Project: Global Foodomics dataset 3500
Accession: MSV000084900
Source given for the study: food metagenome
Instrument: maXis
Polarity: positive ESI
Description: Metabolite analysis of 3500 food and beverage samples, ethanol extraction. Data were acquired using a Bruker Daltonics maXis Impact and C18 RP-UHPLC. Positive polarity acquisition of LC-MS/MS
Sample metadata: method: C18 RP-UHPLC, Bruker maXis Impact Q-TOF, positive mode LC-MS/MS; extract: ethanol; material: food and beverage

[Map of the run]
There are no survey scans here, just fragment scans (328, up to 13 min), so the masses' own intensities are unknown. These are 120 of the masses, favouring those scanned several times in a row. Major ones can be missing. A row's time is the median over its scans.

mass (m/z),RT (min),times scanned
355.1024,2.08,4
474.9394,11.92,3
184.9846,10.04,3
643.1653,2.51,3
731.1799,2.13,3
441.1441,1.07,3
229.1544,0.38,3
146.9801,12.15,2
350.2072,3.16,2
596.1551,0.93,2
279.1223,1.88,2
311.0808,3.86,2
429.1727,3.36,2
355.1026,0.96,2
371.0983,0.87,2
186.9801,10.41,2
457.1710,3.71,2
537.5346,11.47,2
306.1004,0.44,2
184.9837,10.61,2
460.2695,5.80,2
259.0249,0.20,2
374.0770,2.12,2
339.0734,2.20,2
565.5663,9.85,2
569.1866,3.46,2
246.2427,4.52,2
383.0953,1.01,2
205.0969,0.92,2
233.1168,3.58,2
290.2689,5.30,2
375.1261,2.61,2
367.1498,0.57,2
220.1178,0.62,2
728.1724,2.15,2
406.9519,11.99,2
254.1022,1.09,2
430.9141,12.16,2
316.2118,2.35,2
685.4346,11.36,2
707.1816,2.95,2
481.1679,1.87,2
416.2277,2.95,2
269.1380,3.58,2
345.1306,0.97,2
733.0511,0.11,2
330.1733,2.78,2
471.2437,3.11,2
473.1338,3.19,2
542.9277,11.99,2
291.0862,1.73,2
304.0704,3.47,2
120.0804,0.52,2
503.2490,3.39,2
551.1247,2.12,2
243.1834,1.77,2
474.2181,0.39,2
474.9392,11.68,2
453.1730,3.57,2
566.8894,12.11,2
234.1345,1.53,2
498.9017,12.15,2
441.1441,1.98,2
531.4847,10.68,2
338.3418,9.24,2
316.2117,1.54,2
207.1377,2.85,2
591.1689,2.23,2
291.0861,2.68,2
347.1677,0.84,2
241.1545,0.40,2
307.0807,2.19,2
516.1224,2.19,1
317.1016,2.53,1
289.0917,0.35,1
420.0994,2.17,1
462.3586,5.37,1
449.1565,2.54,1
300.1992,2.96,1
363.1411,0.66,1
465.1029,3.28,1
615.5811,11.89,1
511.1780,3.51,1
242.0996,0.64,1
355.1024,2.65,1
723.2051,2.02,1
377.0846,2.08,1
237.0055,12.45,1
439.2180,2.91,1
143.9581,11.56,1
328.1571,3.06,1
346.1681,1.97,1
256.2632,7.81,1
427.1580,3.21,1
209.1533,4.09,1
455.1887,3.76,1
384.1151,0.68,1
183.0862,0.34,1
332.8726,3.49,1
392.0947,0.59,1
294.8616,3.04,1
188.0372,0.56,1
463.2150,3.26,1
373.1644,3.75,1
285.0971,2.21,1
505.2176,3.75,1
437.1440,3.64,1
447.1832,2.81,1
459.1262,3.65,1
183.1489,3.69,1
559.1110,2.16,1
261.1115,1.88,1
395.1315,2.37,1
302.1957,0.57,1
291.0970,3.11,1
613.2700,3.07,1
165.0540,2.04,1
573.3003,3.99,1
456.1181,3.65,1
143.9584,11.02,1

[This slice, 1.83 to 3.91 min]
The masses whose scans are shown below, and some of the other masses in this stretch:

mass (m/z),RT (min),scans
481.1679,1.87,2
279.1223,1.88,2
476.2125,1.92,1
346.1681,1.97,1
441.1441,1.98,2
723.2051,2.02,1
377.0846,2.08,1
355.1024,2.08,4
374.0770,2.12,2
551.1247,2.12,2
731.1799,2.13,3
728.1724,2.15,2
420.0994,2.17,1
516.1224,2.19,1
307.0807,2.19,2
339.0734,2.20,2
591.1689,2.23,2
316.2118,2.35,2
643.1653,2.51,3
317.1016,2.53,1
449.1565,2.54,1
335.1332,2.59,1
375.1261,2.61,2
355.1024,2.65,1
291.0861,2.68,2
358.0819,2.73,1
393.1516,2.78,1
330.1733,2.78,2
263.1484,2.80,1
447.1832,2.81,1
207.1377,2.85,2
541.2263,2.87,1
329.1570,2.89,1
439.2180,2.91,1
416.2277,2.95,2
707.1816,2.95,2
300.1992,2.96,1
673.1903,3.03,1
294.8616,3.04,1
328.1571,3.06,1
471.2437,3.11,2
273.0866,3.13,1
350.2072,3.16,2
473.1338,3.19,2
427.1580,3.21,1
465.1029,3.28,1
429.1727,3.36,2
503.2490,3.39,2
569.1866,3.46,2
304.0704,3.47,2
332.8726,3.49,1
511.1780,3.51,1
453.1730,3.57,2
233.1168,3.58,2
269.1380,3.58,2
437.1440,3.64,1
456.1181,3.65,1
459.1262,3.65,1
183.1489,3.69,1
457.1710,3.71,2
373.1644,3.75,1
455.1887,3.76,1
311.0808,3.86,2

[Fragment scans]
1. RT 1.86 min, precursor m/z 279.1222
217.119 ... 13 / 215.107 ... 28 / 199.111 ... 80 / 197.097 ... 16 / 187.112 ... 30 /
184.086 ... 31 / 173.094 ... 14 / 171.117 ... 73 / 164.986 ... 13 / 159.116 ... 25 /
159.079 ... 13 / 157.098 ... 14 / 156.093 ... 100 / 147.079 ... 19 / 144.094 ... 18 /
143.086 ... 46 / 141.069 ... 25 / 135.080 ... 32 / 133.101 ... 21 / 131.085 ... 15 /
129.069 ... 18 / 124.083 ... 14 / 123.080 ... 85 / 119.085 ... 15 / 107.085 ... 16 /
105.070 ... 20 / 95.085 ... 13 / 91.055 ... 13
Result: Ion C15H19O5+, likely [M+H]+ of C15H18O5; structure open. Confidence 0.90.
Annotated peaks:
  95.085 C7H11+
  105.070 C8H9+
  107.085 C8H11+
  119.085 C9H11+
  123.080 C8H11O+
  129.069 C10H9+
  131.085 C10H11+
  133.101 C10H13+
  135.080 C9H11O+
  141.069 C11H9+
  147.079 C10H11O+
  156.093 C12H12+•
  159.079 C11H11O+
  159.116 C12H15+
  171.117 C13H15+
  187.112 C13H15O+ (loss of C2H4O4)
  199.111 C14H15O+ (loss of CH4O4)
  215.107 C14H15O2+ (loss of CH2O2 + H2O)

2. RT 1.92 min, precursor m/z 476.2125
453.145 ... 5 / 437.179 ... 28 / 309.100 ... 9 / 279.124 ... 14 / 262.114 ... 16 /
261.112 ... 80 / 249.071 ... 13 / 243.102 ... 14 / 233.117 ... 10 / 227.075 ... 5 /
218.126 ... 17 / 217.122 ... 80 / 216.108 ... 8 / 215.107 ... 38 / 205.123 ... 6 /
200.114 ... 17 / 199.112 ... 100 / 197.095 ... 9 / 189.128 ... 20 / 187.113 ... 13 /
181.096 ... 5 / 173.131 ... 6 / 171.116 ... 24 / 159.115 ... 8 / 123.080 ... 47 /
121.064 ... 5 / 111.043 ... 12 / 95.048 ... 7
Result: Ion C21H34NO11+, likely [M+NH4]+ of C21H30O11; structure open. Confidence 0.99.
Annotated peaks:
  95.048 C6H7O+
  111.043 C6H7O2+
  121.064 C8H9O+
  123.080 C8H11O+
  171.116 C13H15+
  199.112 C14H15O+
  205.123 C13H17O2+
  217.122 C14H17O2+
  227.075 C7H15O8+
  233.117 C14H17O3+
  243.102 C15H15O3+
  261.112 C15H17O4+
  279.124 C18H17NO2+•
Ranked candidates for C21H30O11 [M+NH4]+:
  CC(C=CC1(O)C2(C)CC(OC3OC(CO)C(O)C(O)C3O)CC1(C)C(=O)O2)=CC(=O)O: 0.20
  CC1C(OC2OC(CO)C(O)C(O)C2O)CCC2(C)C(O)c3ccoc3C(O)(C(=O)O)C12: 0.15
  CC(C=CC1(O)C2(C)CC(OCC3OC(O)C(O)C(O)C3O)CC1(C)C(=O)O2)=CC(=O)O: 0.14
  none of these: 0.51

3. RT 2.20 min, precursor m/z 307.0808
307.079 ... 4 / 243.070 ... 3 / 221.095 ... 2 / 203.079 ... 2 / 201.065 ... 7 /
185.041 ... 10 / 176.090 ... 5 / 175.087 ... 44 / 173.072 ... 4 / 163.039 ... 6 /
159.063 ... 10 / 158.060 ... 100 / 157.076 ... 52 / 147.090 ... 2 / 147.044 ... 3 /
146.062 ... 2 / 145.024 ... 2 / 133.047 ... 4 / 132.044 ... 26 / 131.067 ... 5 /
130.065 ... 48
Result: Small ions: 157.076 C10H9N2+, 130.065 C9H8N+.

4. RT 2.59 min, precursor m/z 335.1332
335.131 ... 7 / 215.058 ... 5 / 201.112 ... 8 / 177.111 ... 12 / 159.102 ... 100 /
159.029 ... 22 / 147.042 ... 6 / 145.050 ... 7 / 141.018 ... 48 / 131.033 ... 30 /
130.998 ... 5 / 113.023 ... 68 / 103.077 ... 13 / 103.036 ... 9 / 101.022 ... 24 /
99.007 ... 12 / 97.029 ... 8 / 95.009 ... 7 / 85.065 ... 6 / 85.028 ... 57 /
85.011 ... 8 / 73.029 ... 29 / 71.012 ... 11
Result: Composition C14H23O9+; not identified further. Confidence 1.00.
Annotated peaks:
  71.012 C3H3O2+
  73.029 C3H5O2+
  85.028 C4H5O2+
  85.065 C5H9O+
  99.007 C4H3O3+
  113.023 C5H5O3+
  130.998 C4H3O5+
  131.033 C5H7O4+
  141.018 C6H5O4+
  159.102 C8H15O3+
  177.111 C8H17O4+
  201.112 C10H17O4+
  335.131 C14H23O9+ (precursor)

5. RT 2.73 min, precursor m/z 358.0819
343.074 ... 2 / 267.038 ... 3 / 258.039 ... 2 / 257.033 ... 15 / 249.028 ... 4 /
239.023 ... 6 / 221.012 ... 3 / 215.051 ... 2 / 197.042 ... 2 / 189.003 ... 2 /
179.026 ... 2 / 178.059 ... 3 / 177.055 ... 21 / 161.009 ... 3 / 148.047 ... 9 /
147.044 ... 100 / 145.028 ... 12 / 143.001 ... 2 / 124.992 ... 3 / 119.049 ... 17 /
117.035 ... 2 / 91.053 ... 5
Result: No confident match or formula.

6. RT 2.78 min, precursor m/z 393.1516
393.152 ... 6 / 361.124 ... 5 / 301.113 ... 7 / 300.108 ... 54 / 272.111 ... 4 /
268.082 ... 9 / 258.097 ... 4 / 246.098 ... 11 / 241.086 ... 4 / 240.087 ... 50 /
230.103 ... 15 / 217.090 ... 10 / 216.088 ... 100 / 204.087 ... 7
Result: [M+H]+ of C16H20N6O6; best candidate, uncertain: COC(=O)NC(C(=O)OC)C(O)Cc1c(C)nc2n(C)c3nc[nH]c3c(=O)n12. Confidence 0.67. Likely class: Carboxylic acids and derivatives.
Annotated peaks:
  216.088 C10H10N5O+
  230.103 C11H12N5O+
  240.087 C12H10N5O+
  246.098 C11H12N5O2+
  300.108 C14H14N5O3+ (loss of C2H7NO3)
  361.124 C15H17N6O5+ (loss of CH4O)
  393.152 C16H21N6O6+ (precursor)
Ranked candidates for C16H20N6O6 [M+H]+:
  COC(=O)NC(C(=O)OC)C(O)Cc1c(C)nc2n(C)c3nc[nH]c3c(=O)n12: 0.67
  COC(=O)NC(CC(O)c1c(C)nc2n(C)c3nc[nH]c3c(=O)n12)C(=O)OC (in silico): 0.03
  none of these: 0.30

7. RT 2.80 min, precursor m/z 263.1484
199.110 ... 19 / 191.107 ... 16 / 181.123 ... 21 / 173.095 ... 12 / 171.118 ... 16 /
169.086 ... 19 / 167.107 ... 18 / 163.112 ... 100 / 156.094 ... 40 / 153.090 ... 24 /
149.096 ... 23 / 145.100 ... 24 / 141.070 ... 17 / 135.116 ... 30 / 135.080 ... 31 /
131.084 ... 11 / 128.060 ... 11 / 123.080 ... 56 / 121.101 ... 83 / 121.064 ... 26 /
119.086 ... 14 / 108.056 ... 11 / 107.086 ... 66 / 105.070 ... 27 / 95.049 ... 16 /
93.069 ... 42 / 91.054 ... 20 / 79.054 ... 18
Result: Tentative formulas, best first: C12H23O6+ 0.77. Top candidate: [M+H]+ of C12H22O6. Under C12H23O6+: fragments: 191.107 C12H15O2+, 173.095 C12H13O+, 169.086 C9H13O3+, 167.107 C10H15O2+, 163.112 C11H15O+, 153.090 C9H13O2+, 149.096 C10H13O+, 145.100 C11H13+, 141.070 C11H9+, 135.116 C10H15+, 135.080 C9H11O+, 123.080 C8H11O+, 121.101 C9H13+, 121.064 C8H9O+, 119.086 C9H11+, 107.086 C8H11+, 105.070 C8H9+, 95.049 C6H7O+, 93.069 C7H9+, 91.054 C7H7+, 79.054 C6H7+.

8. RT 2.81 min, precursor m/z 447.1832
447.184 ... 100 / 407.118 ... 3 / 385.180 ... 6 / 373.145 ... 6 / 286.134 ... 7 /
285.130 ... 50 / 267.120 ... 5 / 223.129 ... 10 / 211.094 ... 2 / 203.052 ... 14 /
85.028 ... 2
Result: Ion C18H32NaO11+, likely [M+Na]+ of C18H32O11; structure open. Confidence 0.92.
Annotated peaks:
  85.028 C4H5O2+
  203.052 C6H12NaO6+
  211.094 C9H16NaO4+
  267.120 C12H20NaO5+
  285.130 C12H22NaO6+
  373.145 C15H26NaO9+ (loss of C3H6O2)
  447.184 C18H32NaO11+ (precursor)

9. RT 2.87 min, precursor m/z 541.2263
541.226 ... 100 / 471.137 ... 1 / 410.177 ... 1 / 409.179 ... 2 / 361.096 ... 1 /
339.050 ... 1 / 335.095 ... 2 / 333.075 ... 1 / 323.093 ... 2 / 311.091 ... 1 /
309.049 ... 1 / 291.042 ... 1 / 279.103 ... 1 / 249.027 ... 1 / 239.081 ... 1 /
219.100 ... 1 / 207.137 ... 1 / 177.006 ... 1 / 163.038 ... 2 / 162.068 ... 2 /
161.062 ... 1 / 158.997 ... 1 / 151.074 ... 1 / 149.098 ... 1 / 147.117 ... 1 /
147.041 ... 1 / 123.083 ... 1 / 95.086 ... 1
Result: Composition C24H38NaO12+; not identified further. This scan alone may not settle the call.

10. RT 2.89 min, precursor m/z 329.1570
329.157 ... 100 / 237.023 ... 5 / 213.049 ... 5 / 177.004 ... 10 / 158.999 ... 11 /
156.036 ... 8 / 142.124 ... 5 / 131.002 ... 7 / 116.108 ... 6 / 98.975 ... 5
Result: Composition C14H26NaO7+; not identified further. This ion alone may not settle the call.

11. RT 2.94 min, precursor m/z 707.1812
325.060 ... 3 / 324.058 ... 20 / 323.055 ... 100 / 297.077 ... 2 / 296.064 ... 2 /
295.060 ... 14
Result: Ion formula probably C32H35O18+. Confidence 0.80.
Annotated peaks:
  295.060 C17H11O5+
  323.055 C18H11O6+

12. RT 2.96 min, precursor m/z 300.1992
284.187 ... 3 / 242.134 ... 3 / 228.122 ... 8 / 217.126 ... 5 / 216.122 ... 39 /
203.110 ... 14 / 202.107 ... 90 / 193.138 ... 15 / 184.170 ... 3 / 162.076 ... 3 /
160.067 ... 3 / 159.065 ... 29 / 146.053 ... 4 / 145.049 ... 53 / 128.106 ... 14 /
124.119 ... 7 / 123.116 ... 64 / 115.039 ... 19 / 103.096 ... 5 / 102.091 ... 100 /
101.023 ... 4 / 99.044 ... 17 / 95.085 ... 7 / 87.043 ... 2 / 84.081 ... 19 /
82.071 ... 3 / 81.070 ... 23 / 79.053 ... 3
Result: Probably not a sample metabolite as such: magnesium adduct ion, MgC12H31NO4Na+. Confidence 0.56.

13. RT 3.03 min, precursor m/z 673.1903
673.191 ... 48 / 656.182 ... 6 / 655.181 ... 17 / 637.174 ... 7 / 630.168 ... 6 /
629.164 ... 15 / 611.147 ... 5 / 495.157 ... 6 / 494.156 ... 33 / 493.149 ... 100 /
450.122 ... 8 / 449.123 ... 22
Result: Tentative formulas, best first: C40H35O6P2+ 0.87. Top candidate: [M+H]+ of C40H34O6P2. Under C40H35O6P2+: peaks explained: 655.181 C40H33O5P2+, 629.164 C38H31O5P2+.

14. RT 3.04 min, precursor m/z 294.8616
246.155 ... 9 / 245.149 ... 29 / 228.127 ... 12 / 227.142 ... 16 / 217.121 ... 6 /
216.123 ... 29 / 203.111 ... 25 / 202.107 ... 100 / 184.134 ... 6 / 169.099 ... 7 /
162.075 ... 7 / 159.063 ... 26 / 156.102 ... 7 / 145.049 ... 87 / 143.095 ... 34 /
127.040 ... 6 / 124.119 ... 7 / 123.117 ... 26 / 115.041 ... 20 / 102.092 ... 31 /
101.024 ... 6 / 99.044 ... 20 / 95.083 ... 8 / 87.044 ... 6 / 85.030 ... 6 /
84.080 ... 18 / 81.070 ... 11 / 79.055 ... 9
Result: Small ions: 87.044 C4H7O2+, 81.070 C6H9+.

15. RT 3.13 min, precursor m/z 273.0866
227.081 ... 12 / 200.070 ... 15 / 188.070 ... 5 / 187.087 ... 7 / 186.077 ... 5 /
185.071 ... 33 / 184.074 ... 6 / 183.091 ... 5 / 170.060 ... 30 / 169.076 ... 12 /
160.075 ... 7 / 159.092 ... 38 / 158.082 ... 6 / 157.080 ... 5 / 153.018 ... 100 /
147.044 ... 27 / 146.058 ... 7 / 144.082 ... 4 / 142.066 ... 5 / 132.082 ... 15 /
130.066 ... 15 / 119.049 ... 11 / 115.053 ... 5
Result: [M+H-H2O]+ of C14H14N2O5; a weak lead is Malonyltryptophan, O=C(O)CC(=O)NC(Cc1c[nH]c2ccccc12)C(=O)O or something close to it. This ion alone may not settle the call. Confidence 0.55.
Annotated peaks:
  119.049 C8H7O+
  147.044 C9H7O2+
  153.018 C7H5O4+
  159.092 C10H11N2+
  160.075 C10H10NO+
  169.076 C11H9N2+
  170.060 C11H8NO+
  183.091 C12H11N2+ (loss of C2H2O4)
  185.071 C11H9N2O+ (loss of C3H4O3)
  187.087 C11H11N2O+ (loss of C3H2O3)
  188.070 C11H10NO2+ (loss of C3H3NO2)
  200.070 C12H10NO2+ (loss of C2H3NO2)
  227.081 C13H11N2O2+ (loss of CH2O2)

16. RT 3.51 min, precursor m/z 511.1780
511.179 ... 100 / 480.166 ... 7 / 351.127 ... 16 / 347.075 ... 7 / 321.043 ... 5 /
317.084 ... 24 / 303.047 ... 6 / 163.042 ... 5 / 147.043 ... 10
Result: Ion formula probably C22H32NaO12+. Confidence 0.74.
Annotated peaks:
  303.047 C13H12NaO7+
  317.084 C11H18NaO9+
  321.043 C9H14NaO11+
  511.179 C22H32NaO12+ (precursor)

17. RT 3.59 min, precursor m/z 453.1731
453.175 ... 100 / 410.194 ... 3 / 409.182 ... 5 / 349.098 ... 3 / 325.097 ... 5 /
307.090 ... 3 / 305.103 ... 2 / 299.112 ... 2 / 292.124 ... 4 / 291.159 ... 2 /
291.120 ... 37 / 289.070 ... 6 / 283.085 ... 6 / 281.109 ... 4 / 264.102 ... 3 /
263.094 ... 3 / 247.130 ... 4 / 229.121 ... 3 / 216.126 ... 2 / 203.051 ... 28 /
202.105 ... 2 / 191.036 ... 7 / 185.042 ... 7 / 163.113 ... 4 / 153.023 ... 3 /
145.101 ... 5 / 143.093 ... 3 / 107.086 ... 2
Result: Ion C20H30NaO10+, likely [M+Na]+ of C20H30O10; structure open. This scan alone may not settle the call. Confidence 0.92.
Annotated peaks:
  107.086 C8H11+
  145.101 C11H13+
  185.042 C6H10NaO5+
  203.051 C6H12NaO6+
  247.130 C13H20NaO3+
  291.120 C14H20NaO5+
  291.159 C17H23O4+
  299.112 C14H19O7+
  409.182 C19H30NaO8+ (loss of CO2)
  453.175 C20H30NaO10+ (precursor)

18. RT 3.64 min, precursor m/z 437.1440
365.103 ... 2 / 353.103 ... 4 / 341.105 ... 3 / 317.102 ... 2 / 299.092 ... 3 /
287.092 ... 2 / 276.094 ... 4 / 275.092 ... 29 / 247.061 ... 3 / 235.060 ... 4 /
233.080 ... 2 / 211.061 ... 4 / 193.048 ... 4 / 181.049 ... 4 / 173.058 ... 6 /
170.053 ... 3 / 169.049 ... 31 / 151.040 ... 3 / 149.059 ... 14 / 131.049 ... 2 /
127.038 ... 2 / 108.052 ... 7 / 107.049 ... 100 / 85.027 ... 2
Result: [M+H]+ of Phloridzin (C21H24O10); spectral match. O=C(CCc1ccc(O)cc1)c1c(O)cc(O)cc1OC1OC(CO)C(O)C(O)C1O Regioisomers cannot be ruled out by MS2.
Annotated peaks:
  85.027 C4H5O2+
  107.049 C7H7O+
  127.038 C6H7O3+
  131.049 C9H7O+
  149.059 C9H9O2+
  151.040 C8H7O3+
  169.049 C8H9O4+
  173.058 C11H9O2+
  181.049 C9H9O4+
  211.061 C10H11O5+
  233.080 C13H13O4+
  235.060 C12H11O5+
  247.061 C13H11O5+
  275.092 C15H15O5+
  299.092 C17H15O5+
  317.102 C17H17O6+

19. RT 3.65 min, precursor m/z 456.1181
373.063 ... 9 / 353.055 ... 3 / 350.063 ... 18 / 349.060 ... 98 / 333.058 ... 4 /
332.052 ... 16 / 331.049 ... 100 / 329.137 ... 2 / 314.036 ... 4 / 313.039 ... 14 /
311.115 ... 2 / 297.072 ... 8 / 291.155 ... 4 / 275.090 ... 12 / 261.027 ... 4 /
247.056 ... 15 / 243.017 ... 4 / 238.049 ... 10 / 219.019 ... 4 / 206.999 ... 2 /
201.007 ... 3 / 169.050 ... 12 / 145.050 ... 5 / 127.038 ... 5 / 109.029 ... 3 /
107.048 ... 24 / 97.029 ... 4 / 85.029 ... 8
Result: Small ions: 127.038 C6H7O3+, 85.029 C4H5O2+.

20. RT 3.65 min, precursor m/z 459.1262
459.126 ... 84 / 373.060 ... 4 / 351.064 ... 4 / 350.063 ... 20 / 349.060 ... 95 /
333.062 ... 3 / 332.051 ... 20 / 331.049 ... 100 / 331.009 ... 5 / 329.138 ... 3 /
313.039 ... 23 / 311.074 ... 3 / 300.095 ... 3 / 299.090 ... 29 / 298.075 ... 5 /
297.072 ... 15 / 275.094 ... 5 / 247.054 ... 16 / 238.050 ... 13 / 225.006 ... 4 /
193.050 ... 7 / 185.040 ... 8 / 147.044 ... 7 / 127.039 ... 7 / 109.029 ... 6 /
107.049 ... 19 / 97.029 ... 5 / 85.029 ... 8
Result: Elutes with scan 18, and the two masses fit one molecule, C21H24O10, as [M+H]+ there and [M+Na]+ here. So this ion is probably C21H24NaO10+.

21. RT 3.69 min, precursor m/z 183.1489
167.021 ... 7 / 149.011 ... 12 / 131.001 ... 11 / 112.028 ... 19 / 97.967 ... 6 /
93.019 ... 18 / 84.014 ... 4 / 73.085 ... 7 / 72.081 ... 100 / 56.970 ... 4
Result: Ion formula probably C10H19N2O+. Confidence 0.79.
Annotated peaks:
  72.081 C4H10N+

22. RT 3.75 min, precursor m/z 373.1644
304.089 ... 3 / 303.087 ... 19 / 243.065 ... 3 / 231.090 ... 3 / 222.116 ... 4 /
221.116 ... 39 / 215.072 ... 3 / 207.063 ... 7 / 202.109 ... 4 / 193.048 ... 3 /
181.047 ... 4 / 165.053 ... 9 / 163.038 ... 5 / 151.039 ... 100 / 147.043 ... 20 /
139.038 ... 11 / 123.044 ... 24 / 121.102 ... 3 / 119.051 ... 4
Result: Ion C21H25O6+, likely [M+H]+ of C21H24O6; structure open. Confidence 0.73.
Annotated peaks:
  123.044 C7H7O2+
  139.038 C7H7O3+
  147.043 C9H7O2+
  151.039 C8H7O3+
  163.038 C9H7O3+
  221.116 C13H17O3+
  303.087 C16H15O6+ (loss of C5H10)

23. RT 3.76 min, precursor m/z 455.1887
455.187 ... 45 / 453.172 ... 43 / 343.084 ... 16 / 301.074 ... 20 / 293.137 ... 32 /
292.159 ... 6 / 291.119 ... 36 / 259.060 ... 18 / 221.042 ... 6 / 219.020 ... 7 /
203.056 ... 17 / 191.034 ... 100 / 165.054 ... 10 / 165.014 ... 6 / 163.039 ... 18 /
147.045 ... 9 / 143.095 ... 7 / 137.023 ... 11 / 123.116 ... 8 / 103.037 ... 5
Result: Ion C20H32NaO10+, likely [M+Na]+ of C20H32O10; structure open. This scan alone may not settle the call. Confidence 0.89.
Annotated peaks:
  123.116 C9H15+
  137.023 C7H5O3+
  147.045 C9H7O2+
  163.039 C9H7O3+
  165.054 C9H9O3+
  191.034 C10H7O4+
  221.042 C9H10NaO5+
  291.119 C14H20NaO5+
  293.137 C16H21O5+
  455.187 C20H32NaO10+ (precursor)

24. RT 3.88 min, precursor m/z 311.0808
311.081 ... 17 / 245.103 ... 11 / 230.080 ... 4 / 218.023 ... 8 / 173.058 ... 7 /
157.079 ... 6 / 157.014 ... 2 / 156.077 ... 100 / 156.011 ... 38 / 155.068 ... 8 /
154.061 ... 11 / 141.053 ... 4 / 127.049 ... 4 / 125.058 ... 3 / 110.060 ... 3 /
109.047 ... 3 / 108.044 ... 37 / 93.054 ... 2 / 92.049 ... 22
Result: Likely Sulfadimethoxine, COc1cc(NS(=O)(=O)c2ccc(N)cc2)nc(OC)n1 (C12H14N4O4S, [M+H]+). Confidence 0.79. Likely class: Benzene and substituted derivatives.
Annotated peaks:
  92.049 C6H6N+ (*c1ccc(N)cc1)
  108.044 C6H6NO+
  154.061 C6H8N3O2+ (*Nc1cc(OC)nc(OC)n1)
  156.011 C6H6NO2S+ (*S(=O)(=O)c1ccc(N)cc1)
  156.077 C6H10N3O2+ (*Nc1cc(OC)nc(OC)n1)
  218.023 C6H8N3O4S+ (*S(=O)(=O)Nc1cc(OC)nc(OC)n1)
  245.103 C12H13N4O2+ (loss of H2O2S)
  311.081 C12H15N4O4S+ (precursor)
Ranked candidates for C12H14N4O4S [M+H]+:
  Sulfadimethoxine, COc1cc(NS(=O)(=O)c2ccc(N)cc2)nc(OC)n1: 0.79
  sulphamoprine, COc1cc(OC)nc(NS(=O)(=O)c2ccc(N)cc2)n1: 0.09
  Sulfadoxine, COc1ncnc(NS(=O)(=O)c2ccc(N)cc2)c1OC: 0.05
  none of these: 0.07

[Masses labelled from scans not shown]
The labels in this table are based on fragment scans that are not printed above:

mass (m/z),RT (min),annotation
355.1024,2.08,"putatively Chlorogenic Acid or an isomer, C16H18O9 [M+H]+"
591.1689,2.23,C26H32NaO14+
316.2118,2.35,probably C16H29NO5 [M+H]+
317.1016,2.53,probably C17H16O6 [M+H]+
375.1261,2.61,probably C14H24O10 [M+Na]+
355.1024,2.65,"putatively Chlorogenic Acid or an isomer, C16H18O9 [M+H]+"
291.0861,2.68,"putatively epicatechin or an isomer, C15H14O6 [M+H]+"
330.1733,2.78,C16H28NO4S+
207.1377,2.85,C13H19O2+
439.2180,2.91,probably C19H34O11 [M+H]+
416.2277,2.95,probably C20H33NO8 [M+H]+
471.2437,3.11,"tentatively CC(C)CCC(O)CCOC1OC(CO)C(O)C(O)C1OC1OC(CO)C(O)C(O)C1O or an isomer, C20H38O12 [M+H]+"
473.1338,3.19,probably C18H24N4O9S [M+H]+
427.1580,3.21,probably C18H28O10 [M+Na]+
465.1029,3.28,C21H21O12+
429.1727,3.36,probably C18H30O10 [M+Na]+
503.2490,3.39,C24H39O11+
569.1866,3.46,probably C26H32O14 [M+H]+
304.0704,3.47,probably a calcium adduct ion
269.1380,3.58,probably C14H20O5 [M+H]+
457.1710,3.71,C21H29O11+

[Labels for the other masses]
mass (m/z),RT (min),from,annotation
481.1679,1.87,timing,probably [M+Na]+ of the molecule that gives 476.2125 (C21H30O11)
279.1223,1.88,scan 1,probably C15H18O5 [M+H]+
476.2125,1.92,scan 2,probably C21H30O11 [M+NH4]+
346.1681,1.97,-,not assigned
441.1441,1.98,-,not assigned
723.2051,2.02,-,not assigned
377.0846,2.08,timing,probably [M+Na]+ of the molecule that gives 355.1024 (putatively Chlorogenic Acid or an isomer)
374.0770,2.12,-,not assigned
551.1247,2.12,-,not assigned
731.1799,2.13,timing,probably [2M+Na]+ of the molecule that gives 355.1024 (putatively Chlorogenic Acid or an isomer)
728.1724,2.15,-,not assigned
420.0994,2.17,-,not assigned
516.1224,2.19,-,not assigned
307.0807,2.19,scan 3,not assigned
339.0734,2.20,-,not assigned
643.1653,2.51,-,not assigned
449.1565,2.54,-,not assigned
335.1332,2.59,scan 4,C14H23O9+
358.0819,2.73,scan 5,not assigned
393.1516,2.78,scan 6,"tentatively COC(=O)NC(C(=O)OC)C(O)Cc1c(C)nc2n(C)c3nc[nH]c3c(=O)n12, C16H20N6O6 [M+H]+"
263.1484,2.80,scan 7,not assigned
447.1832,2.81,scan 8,probably C18H32O11 [M+Na]+
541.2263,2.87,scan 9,probably C24H38NaO12+
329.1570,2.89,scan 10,probably C14H26NaO7+
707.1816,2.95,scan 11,tentatively C32H35O18+
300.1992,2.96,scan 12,probably a magnesium adduct ion
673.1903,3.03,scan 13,not assigned
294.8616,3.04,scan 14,not assigned
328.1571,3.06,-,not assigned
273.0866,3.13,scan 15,"tentatively Malonyltryptophan or an isomer, C14H14N2O5 [M+H-H2O]+"
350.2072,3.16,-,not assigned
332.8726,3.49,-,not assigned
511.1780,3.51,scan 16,tentatively C22H32NaO12+
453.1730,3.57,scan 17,probably C20H30O10 [M+Na]+
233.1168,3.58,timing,probably [M+H-2H2O]+ of the molecule that gives 269.1380 (C14H20O5)
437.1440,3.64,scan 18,"putatively Phloridzin or an isomer, C21H24O10 [M+H]+"
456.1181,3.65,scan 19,not assigned
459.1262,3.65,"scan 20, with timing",probably [M+Na]+ of the molecule that gives 437.1440 (putatively Phloridzin or an isomer)
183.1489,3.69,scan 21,tentatively C10H19N2O+
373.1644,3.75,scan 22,probably C21H24O6 [M+H]+
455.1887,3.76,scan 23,probably C20H32O10 [M+Na]+
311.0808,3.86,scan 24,"likely Sulfadimethoxine, C12H14N4O4S [M+H]+, often an added standard"

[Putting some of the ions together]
- At 1.92 min, 2 masses probably come from one molecule, C21H30O11: 476.2125 [M+NH4]+ and 481.1679 [M+Na]+.
- At 2.08 min, 3 masses probably come from one molecule, putatively Chlorogenic Acid or an isomer (C16H18O9): 355.1024 [M+H]+, 377.0846 [M+Na]+ and 731.1799 [2M+Na]+.
- At 3.58 min, 2 masses probably come from one molecule, C14H20O5: 269.1380 [M+H]+ and 233.1168 [M+H-2H2O]+.
- At 3.64 min, 2 masses probably come from one molecule, putatively Phloridzin or an isomer (C21H24O10): 437.1440 [M+H]+ and 459.1262 [M+Na]+.